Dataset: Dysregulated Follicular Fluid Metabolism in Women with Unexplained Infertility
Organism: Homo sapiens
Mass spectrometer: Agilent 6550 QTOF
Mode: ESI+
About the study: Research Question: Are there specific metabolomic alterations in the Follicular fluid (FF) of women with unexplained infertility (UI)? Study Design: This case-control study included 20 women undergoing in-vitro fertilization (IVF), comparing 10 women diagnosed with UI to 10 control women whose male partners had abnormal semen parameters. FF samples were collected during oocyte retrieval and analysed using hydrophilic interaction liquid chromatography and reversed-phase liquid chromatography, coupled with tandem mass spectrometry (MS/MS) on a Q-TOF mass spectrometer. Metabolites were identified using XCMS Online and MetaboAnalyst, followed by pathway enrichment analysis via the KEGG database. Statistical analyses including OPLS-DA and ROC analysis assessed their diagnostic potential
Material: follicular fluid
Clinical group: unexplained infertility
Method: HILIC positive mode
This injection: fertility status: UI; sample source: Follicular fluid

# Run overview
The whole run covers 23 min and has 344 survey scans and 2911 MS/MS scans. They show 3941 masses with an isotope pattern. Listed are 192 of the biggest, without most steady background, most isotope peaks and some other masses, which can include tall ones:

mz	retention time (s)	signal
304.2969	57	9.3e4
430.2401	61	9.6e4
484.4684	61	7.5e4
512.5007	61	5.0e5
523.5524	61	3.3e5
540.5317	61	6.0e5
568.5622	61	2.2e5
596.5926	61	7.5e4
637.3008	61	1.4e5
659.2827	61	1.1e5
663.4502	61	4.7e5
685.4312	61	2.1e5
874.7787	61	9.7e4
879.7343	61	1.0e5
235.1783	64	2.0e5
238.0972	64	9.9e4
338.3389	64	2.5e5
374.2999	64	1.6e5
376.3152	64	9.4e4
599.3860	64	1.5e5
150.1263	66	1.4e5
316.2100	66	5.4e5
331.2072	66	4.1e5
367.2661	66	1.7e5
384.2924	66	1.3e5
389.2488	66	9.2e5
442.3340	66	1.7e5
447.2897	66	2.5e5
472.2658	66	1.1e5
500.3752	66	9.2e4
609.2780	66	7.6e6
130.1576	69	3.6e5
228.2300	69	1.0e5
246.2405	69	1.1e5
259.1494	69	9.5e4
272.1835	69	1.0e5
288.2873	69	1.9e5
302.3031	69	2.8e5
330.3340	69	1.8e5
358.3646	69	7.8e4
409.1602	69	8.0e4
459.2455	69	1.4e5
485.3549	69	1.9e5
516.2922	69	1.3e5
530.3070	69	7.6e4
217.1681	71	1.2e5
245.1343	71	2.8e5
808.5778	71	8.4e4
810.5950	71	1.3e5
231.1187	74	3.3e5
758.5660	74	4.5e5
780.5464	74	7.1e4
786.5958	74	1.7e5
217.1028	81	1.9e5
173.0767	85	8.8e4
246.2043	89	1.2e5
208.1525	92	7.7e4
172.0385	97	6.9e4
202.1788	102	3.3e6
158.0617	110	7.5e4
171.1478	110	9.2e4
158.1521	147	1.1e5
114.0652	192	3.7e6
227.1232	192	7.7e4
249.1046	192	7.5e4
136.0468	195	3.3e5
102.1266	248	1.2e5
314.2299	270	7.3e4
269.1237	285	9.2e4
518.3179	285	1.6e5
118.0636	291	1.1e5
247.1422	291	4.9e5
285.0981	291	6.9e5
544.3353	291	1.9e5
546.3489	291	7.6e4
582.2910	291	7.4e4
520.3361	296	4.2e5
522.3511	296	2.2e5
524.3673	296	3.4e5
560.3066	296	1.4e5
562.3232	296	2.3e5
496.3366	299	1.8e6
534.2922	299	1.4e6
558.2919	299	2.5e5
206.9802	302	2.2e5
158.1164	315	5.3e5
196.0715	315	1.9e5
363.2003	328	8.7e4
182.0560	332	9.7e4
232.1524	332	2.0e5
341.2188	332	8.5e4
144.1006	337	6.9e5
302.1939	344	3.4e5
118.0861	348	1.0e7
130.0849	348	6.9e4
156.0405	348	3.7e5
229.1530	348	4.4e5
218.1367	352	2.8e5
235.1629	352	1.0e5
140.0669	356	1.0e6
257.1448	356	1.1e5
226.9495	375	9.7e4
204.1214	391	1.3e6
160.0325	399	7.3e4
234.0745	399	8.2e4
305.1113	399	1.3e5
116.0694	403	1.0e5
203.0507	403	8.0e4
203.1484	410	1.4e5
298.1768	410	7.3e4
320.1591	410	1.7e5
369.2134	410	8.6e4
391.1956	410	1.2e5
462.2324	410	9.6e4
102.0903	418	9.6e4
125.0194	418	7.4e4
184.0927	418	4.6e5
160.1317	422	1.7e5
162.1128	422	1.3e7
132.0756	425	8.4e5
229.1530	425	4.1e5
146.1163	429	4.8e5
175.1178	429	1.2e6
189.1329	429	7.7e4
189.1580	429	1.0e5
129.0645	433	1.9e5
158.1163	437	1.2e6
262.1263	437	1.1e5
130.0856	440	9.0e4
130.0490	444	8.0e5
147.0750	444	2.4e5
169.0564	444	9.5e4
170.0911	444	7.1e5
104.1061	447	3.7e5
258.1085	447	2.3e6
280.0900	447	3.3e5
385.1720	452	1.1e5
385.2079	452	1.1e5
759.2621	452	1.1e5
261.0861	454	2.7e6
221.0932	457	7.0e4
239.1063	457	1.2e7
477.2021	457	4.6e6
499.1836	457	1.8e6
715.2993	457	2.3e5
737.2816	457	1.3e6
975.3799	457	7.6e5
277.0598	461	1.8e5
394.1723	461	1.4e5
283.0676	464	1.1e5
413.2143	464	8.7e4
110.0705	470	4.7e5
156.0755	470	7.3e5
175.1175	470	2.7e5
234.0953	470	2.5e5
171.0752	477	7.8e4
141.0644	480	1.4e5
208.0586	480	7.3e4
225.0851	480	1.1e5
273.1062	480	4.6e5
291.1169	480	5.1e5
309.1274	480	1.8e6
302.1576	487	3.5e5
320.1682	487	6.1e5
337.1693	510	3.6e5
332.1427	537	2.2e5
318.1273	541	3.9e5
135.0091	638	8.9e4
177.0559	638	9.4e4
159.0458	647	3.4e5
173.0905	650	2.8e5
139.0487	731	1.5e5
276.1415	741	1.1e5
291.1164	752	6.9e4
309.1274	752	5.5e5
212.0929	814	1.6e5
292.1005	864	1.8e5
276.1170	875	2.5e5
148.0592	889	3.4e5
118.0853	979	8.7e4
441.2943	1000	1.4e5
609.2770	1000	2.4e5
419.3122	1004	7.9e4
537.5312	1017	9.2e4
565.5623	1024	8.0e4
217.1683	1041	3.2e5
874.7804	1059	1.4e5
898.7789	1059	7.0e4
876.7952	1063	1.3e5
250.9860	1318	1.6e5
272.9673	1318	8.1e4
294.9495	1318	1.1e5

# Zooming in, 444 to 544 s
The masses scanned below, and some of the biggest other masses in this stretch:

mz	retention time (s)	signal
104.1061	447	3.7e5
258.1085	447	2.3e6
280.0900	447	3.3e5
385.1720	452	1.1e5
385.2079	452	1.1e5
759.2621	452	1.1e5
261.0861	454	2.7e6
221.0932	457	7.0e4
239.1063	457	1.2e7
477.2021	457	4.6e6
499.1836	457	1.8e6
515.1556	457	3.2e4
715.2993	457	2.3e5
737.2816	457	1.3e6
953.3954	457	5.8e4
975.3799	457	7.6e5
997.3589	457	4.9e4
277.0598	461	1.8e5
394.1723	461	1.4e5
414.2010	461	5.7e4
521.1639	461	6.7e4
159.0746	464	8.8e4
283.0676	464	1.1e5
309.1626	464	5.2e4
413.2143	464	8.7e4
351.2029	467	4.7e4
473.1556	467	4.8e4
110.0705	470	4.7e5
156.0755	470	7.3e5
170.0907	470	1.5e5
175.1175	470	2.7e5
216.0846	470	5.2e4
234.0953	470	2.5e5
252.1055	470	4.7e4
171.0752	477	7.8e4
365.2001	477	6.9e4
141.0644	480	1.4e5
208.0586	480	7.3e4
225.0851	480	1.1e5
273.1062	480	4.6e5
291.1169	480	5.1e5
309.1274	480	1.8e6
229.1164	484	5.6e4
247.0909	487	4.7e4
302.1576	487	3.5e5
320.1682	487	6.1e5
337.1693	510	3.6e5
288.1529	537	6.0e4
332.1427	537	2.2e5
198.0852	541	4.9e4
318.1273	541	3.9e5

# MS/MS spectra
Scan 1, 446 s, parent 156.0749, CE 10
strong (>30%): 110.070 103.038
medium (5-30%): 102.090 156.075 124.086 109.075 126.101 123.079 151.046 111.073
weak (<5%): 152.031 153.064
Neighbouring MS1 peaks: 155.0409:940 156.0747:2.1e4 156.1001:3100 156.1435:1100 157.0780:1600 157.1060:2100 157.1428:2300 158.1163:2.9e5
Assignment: [M+H]+ of C6H9N3O2, probably histidine, NC(Cc1c[nH]cn1)C(=O)O. Estimated probability 0.78.
Peak formulas, by exact mass:
110.070 C5H8N3+ histidine immonium
156.075 C6H10N3O2+ precursor
Structure candidates for C6H9N3O2 [M+H]+, most likely first:
histidine, NC(Cc1c[nH]cn1)C(=O)O: 0.78
none of these: 0.22

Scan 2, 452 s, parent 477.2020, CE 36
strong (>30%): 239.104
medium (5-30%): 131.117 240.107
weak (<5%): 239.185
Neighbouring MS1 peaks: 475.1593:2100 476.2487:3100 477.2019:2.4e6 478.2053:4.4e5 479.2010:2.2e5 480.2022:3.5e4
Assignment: The ion is C16H37N4O8S2+. Estimated probability 0.99. Likely class: Diazinanes.
Peak formulas, by exact mass:
131.117 C6H15N2O+
239.185 C12H23N4O+

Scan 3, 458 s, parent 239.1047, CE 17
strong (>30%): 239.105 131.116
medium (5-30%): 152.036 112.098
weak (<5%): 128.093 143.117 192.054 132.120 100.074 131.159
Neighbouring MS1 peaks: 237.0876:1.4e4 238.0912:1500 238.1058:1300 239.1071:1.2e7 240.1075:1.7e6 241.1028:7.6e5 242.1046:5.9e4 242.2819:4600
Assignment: Formula C8H18N2O4S, ion [M+H]+. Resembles 4-(2-Hydroxyethyl)-1-piperazineethanesulfonic acid (O=S(=O)([O-])CCN1CC[NH+](CCO)CC1) but not peak for peak; possibly an isomer.
Peak formulas, by exact mass:
100.074 C5H10NO+
131.116 C6H15N2O+
143.117 C7H15N2O+ (loss of CH4O3S)
152.036 C4H10NO3S+ (loss of C4H9NO)
239.105 C8H19N2O4S+ precursor

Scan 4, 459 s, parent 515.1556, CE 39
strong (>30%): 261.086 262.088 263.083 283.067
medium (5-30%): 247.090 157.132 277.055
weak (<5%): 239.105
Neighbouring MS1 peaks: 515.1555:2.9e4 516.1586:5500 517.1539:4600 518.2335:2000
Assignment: Appears at about the same time as scan 2, and the two masses fit one molecule, C16H36N4O8S2, as [M+H]+ there and [M+K]+ here. So this ion is probably C16H36KN4O8S2+.
Peak formulas, by exact mass:
157.132 C8H17N2O+
262.088 C14H16NO2S+

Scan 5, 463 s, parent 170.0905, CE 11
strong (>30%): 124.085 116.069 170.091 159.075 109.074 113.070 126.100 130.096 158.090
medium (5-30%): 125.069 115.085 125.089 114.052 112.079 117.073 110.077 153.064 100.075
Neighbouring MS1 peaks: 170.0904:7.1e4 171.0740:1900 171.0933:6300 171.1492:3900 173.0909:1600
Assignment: Ion C7H12N3O2+, likely [M+H]+ of C7H11N3O2; structure open. Estimated probability 0.93.
Peak formulas, by exact mass:
100.075 C5H10NO+ (loss of C2H2N2O)
109.074 C6H9N2+ (loss of CH3NO2)
113.070 C5H9N2O+ (loss of C2H3NO)
116.069 C5H10NO2+ (loss of C2H2N2)
124.085 C6H10N3+ (loss of CH2O2)
125.069 C6H9N2O+ (loss of CH3NO)
153.064 C7H9N2O2+ (loss of NH3)
170.091 C7H12N3O2+ precursor
Structure candidates, most likely first:
1-Methyl-L-histidine, Cn1cnc(CC(N)C(=O)O)c1 as [M+H]+: 0.07
3-methylhistidine, C[n+]1c[nH]cc1CC(N)C(=O)O as [M+H]+: 0.04
none of these: 0.89

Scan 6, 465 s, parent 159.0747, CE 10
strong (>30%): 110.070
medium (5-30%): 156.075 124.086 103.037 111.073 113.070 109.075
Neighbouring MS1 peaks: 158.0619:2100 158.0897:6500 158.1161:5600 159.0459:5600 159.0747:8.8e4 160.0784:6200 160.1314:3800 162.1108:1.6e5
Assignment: Tentative composition C6H11N2O3+. This spectrum alone may not be enough to confirm it. Much of the strong signal is not assigned to this ion.

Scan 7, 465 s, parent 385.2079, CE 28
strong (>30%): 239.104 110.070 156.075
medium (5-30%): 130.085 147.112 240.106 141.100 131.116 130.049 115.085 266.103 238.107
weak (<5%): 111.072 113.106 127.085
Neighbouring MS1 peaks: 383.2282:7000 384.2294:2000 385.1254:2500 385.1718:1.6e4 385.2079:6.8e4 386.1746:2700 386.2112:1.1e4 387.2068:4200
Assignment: Low-mass fragments fit 156.075 C6H10N3O2+, 147.112 C6H15N2O2+, 130.049 C5H8NO3+, 115.085 C5H11N2O+, 110.070 C5H8N3+.

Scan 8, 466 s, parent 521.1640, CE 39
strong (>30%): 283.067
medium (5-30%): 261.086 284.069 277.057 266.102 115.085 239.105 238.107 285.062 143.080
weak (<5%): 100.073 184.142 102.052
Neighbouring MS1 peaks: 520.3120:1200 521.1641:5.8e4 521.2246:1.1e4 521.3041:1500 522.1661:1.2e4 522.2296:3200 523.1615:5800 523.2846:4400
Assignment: This mass peaks at the same time as that of scan 2, and the two masses fit one molecule, C16H36N4O8S2, as [M+H]+ there and [M+2Na-H]+ here. Going by this scan only: Low-mass fragments fit 143.080 C6H11N2O2+, 115.085 C5H11N2O+.

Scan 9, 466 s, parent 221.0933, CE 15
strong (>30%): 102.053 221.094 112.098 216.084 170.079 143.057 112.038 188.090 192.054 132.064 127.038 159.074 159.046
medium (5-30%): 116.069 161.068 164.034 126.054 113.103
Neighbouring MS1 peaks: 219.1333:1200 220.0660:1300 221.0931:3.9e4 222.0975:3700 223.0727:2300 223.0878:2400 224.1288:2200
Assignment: [M+H-H2O]+ of C8H18N2O4S, probably 4-(2-Hydroxyethyl)-1-piperazineethanesulfonic acid, O=S(=O)(O)CCN1CCN(CCO)CC1. Estimated probability 0.71. Likely class: Diazinanes. Another ion of the same compound would help confirm this.
Peak formulas, by exact mass:
102.053 C4H8NO2+
112.038 C5H6NO2+
116.069 C5H10NO2+
126.054 C6H8NO2+
127.038 C6H7O3+
132.064 C5H10NO3+ (loss of C3H7NS)
159.046 C7H11O2S+ (loss of CH6N2O)
170.079 C8H12NO3+
221.094 C8H17N2O3S+ precursor

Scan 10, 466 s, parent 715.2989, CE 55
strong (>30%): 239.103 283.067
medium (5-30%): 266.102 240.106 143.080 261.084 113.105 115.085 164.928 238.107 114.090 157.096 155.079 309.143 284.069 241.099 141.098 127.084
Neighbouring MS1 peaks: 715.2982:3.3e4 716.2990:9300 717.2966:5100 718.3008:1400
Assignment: Low-mass fragments fit 143.080 C6H11N2O2+, 115.085 C5H11N2O+.

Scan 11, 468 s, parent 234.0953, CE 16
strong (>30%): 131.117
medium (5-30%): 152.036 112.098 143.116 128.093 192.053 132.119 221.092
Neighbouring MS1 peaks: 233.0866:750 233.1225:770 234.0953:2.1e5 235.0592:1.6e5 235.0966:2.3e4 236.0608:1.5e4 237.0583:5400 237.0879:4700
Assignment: The ion is C9H16NO6+. Another ion of the same compound would help confirm this. Much of the strong signal is not assigned to this ion.

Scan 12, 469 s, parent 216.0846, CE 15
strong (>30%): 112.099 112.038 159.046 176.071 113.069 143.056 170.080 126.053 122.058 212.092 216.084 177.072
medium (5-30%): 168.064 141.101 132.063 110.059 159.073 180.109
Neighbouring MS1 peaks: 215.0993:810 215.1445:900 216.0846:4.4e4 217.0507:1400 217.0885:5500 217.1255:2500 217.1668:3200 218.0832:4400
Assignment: Tentative composition C9H14NO5+. A better scan would help confirm this. Much of the strong signal is not assigned to this ion.

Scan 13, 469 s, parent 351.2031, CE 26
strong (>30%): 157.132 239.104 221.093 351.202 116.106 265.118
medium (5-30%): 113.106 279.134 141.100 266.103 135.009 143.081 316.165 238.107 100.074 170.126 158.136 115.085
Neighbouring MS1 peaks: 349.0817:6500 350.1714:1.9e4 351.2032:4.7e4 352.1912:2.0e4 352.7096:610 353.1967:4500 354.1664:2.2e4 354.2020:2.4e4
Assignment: Formula candidates: C14H31N4O4S+, score 0.10. Precursor loses H2O + NH3 to 316.165. Low-mass fragments fit 115.085 C5H11N2O+, 113.106 C6H13N2+.

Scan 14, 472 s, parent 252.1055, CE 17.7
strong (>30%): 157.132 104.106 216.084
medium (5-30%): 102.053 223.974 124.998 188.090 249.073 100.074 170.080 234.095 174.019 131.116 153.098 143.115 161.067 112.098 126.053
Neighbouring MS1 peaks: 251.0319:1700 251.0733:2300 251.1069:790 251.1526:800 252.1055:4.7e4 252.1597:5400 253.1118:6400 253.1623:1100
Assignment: The ion is C9H18NO7+. A better scan would help confirm this.

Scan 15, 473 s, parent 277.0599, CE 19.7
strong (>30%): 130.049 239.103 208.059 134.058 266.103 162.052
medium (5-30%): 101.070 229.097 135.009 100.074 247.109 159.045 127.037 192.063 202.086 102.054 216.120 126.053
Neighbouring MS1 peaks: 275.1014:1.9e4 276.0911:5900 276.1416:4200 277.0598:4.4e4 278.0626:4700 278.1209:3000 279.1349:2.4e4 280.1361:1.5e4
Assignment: Tentative composition C8H18KN2O4S+. Another ion of the same compound would help confirm this.

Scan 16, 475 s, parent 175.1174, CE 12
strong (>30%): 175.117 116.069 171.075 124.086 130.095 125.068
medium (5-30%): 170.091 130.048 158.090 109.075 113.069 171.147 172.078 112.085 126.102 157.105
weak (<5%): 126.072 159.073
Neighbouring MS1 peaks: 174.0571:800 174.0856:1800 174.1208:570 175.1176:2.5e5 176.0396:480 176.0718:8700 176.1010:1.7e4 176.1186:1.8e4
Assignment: Ion C6H15N4O2+, likely [M+H]+ of C6H14N4O2; structure open.

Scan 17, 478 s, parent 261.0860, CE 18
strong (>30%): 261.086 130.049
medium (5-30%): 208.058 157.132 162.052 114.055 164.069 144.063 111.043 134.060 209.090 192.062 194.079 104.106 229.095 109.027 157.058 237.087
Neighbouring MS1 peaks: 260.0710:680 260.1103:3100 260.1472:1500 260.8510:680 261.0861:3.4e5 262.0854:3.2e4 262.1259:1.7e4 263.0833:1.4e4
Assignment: This mass peaks at the same time as that of scan 3, and the two masses fit one molecule, C8H18N2O4S, as [M+H]+ there and [M+Na]+ here. [M+Na]+ of C8H18N2O4S; best candidate, uncertain: 4-(2-Hydroxyethyl)-1-piperazineethanesulfonic acid, O=S(=O)(O)CCN1CCN(CCO)CC1. Another ion of the same compound would help confirm this. Estimated probability 0.51.
Peak formulas, by exact mass:
104.106 C5H14NO+
109.027 C6H5O2+
111.043 C6H7O2+
114.055 C5H8NO2+
130.049 C5H8NO3+
144.063 C4H11NNaO3+
157.132 C8H17N2O+
261.086 C8H18N2NaO4S+ precursor

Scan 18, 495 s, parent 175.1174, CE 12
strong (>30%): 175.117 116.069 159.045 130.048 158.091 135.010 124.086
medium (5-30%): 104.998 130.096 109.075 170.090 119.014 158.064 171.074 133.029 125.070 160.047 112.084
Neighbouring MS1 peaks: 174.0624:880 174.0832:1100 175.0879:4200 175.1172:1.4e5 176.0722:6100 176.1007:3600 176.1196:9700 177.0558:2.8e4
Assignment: Tentative composition C6H15N4O2+.

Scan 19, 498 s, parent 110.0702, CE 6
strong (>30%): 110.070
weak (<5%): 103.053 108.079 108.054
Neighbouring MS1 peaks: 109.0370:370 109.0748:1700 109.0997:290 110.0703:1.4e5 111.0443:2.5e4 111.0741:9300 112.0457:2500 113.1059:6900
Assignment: This mass peaks at the same time as that of scan 1, which has this ion among its fragments, so it may be a piece formed before the scan. Going by this scan only: The ion is C5H8N3+. Possibly formed in the source.

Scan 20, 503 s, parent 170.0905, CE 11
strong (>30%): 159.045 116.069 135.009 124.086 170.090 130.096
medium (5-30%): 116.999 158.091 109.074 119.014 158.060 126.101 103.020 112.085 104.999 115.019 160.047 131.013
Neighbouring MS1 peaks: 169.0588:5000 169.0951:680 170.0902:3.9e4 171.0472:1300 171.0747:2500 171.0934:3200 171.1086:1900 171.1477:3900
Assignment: The ion is C7H12N3O2+. A better scan would help confirm this.

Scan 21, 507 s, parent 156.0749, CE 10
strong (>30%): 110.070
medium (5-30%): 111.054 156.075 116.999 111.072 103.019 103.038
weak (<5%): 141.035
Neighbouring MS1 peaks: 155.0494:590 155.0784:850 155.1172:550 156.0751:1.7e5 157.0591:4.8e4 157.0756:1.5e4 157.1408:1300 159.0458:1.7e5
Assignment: histidine, NC(Cc1c[nH]cn1)C(=O)O; C6H9N3O2, [M+H]+. No standard was run. Estimated probability 0.91.
Peak formulas, by exact mass:
110.070 C5H8N3+ histidine immonium
111.054 C5H7N2O+ (loss of CH3NO)
156.075 C6H10N3O2+ precursor
Structure candidates for C6H9N3O2 [M+H]+, most likely first:
histidine, NC(Cc1c[nH]cn1)C(=O)O: 0.91
none of these: 0.09

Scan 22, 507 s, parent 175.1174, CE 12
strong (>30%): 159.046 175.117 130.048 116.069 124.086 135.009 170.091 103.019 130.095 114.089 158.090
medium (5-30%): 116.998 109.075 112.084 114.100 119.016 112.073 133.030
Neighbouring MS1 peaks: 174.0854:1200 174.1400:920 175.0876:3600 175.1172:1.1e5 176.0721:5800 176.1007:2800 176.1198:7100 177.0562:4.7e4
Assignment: Tentative composition C6H15N4O2+.

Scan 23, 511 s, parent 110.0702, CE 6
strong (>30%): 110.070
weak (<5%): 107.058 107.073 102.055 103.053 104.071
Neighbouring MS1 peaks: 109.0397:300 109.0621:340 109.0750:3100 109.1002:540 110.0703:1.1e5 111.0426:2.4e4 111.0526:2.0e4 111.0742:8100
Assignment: This mass peaks at the same time as that of scan 1, whose fragments include this mass, so it may be a piece broken off in the ion source. Without that clue: Tentative composition C5H8N3+.

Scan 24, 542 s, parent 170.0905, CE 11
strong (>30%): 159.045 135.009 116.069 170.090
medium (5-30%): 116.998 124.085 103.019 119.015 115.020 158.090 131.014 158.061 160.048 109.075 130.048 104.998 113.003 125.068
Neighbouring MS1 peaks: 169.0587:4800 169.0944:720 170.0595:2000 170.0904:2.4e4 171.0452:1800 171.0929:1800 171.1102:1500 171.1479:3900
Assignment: Tentative composition C7H12N3O2+. A better scan would help confirm this. Much of the strong signal is not assigned to this ion.

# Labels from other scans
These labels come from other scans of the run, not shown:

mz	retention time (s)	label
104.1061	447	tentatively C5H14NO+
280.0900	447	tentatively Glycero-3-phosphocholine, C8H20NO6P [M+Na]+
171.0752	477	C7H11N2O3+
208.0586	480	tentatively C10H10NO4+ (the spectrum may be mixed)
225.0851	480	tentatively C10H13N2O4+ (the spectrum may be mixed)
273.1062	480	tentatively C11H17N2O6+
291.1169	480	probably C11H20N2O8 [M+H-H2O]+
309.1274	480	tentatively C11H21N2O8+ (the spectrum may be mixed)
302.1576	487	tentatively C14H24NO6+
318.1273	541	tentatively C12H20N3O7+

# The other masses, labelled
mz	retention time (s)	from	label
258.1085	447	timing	probably [M+H]+ of the molecule that gives 280.0900 (tentatively Glycero-3-phosphocholine)
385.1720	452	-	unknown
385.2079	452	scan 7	unknown
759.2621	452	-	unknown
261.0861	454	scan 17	tentatively 4-(2-Hydroxyethyl)-1-piperazineethanesulfonic acid, C8H18N2O4S [M+Na]+, usually a lab contaminant
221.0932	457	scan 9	likely 4-(2-Hydroxyethyl)-1-piperazineethanesulfonic acid, C8H18N2O4S [M+H-H2O]+, usually a lab contaminant
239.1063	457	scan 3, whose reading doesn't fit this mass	unknown
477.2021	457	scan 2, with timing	probably [2M+H]+ of the molecule that gives 221.0932 (C8H18N2O4S), usually a lab contaminant
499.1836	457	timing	probably [2M+Na]+ of the molecule that gives 221.0932 (C8H18N2O4S), usually a lab contaminant
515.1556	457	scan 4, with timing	probably [2M+K]+ of the molecule that gives 261.0861 (C8H18N2O4S), usually a lab contaminant
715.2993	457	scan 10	unknown
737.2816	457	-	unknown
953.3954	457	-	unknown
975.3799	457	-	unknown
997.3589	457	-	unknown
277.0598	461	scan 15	tentatively C8H18KN2O4S+, which with 283.0676 fits [M+K]+ of C8H18N2O4S
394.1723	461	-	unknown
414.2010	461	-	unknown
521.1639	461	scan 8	unknown
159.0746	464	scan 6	tentatively C6H11N2O3+ (the spectrum may be mixed)
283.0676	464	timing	probably [M+2Na-H]+ of the molecule that gives 277.0598 (tentatively C8H18N2O4S)
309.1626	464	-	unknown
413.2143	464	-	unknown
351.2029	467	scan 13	unknown
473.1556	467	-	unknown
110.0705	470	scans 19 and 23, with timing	C5H8N3+, probably an in-source fragment of the molecule that gives 156.0755 (likely histidine)
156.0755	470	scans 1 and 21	likely histidine, C6H9N3O2 [M+H]+
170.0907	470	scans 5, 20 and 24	probably C7H11N3O2 [M+H]+
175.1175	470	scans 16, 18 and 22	probably C6H14N4O2 [M+H]+
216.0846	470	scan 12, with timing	C9H14NO5+, probably an in-source fragment of the molecule that gives 252.1055 (C9H18NO7+)
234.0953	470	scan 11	probably C9H16NO6+ (the spectrum may be mixed)
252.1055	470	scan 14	probably C9H18NO7+
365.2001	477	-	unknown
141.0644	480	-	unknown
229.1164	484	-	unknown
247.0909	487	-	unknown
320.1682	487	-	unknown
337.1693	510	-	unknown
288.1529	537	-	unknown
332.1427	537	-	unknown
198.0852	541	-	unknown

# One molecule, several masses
- At 447 s, 2 masses probably come from one molecule, tentatively Glycero-3-phosphocholine (C8H20NO6P): 280.0900 [M+Na]+ and 258.1085 [M+H]+.
- At 454 s, 2 masses probably come from one molecule, tentatively 4-(2-Hydroxyethyl)-1-piperazineethanesulfonic acid (C8H18N2O4S), usually a lab contaminant: 261.0861 [M+Na]+ and 515.1556 [2M+K]+.
- At 457 s, 3 masses probably come from one molecule, likely 4-(2-Hydroxyethyl)-1-piperazineethanesulfonic acid (C8H18N2O4S), usually a lab contaminant: 221.0932 [M+H-H2O]+, 477.2021 [2M+H]+ and 499.1836 [2M+Na]+.
- At 461 s, 2 masses probably come from one molecule, C8H18N2O4S: 277.0598 [M+K]+ and 283.0676 [M+2Na-H]+.
- At 470 s, 2 masses probably come from one molecule, likely histidine (C6H9N3O2): 156.0755 [M+H]+ and 110.0705 fragment.